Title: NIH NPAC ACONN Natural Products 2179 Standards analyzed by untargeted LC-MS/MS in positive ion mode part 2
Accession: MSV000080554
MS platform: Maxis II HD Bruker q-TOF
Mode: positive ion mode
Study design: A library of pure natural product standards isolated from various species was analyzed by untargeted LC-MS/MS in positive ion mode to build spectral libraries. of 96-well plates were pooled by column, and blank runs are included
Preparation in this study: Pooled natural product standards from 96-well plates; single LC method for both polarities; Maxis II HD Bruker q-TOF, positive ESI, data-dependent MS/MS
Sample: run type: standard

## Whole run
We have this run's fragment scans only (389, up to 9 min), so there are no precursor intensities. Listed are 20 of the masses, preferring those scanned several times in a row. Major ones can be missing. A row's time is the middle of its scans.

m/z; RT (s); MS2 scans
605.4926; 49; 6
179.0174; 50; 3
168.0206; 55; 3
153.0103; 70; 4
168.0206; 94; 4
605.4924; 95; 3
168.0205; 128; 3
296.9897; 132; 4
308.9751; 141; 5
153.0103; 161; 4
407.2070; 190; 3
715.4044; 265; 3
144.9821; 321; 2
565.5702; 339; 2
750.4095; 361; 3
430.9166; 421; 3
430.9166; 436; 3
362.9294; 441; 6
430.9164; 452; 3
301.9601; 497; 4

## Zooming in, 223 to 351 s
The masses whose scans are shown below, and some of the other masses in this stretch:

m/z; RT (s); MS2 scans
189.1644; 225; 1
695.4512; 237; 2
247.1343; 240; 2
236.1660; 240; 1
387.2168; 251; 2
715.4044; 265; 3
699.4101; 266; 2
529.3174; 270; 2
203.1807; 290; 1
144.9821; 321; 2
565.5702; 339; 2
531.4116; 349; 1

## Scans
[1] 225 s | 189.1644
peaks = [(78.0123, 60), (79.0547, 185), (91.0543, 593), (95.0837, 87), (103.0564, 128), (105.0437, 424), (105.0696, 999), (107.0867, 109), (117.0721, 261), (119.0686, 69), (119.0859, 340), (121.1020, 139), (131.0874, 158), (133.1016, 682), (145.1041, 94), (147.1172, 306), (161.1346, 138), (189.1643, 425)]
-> Ion formula C14H21+; adduct and structure open. Estimated probability 0.93.

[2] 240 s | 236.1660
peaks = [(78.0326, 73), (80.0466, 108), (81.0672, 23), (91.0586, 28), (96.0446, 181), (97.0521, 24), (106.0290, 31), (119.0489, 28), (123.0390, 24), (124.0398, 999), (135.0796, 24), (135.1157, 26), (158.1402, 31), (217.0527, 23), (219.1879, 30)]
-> C14H22NO2+; most likely C14H21NO2 as [M+H]+. No structure assigned. Estimated probability 0.95. Likely class: Pyridines and derivatives.
Candidates for C14H21NO2 [M+H]+, with the chance of each: octan-2-yl pyridine-4-carboxylate, CCCCCCC(C)OC(=O)c1ccncc1 (12%); something else (88%)

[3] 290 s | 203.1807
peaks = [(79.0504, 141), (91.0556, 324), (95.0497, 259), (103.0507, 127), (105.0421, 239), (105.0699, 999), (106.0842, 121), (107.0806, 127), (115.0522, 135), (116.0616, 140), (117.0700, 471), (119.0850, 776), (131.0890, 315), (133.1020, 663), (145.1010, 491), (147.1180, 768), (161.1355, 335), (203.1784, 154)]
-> Ion formula C15H23+; adduct and structure open. Estimated probability 1.00.

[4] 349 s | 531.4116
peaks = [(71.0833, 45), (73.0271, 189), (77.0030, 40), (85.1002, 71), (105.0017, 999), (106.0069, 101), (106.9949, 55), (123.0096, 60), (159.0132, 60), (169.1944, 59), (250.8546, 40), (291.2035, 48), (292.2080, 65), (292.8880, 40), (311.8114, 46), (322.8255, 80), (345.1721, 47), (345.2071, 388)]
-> C30H59O5S+; most likely C30H58O5S as [M+H]+. No structure assigned. Estimated probability 0.95. Likely class: Carboxylic acids and derivatives.
Candidates for C30H58O5S [M+H]+, with the chance of each: Didodecyl 3,3'-sulphinylbispropionate, CCCCCCCCCCCCOC(=O)CC[S+]([O-])CCC(=O)OCCCCCCCCCCCC (44%); CCCCCCCCCCCCOC(=O)CCSCCC(=O)OCCCCCCC(O)CCCCC (4%); CCCCCCCCCCCCOC(=O)CCSCC(O)C(=O)OCCCCCCCCCCCC (3%); CCCCCCCCCCCCOC(=O)CCSCCC(=O)OCCCCCCCCCCCCO (in silico) (3%); something else (46%)

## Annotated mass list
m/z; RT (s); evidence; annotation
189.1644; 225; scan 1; C14H21+
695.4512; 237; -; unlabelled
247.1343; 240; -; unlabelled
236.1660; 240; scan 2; probably C14H21NO2 [M+H]+
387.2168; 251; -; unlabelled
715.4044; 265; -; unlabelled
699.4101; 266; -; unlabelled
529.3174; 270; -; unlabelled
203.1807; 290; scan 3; C15H23+
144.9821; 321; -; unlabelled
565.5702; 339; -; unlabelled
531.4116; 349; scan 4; probably C30H58O5S [M+H]+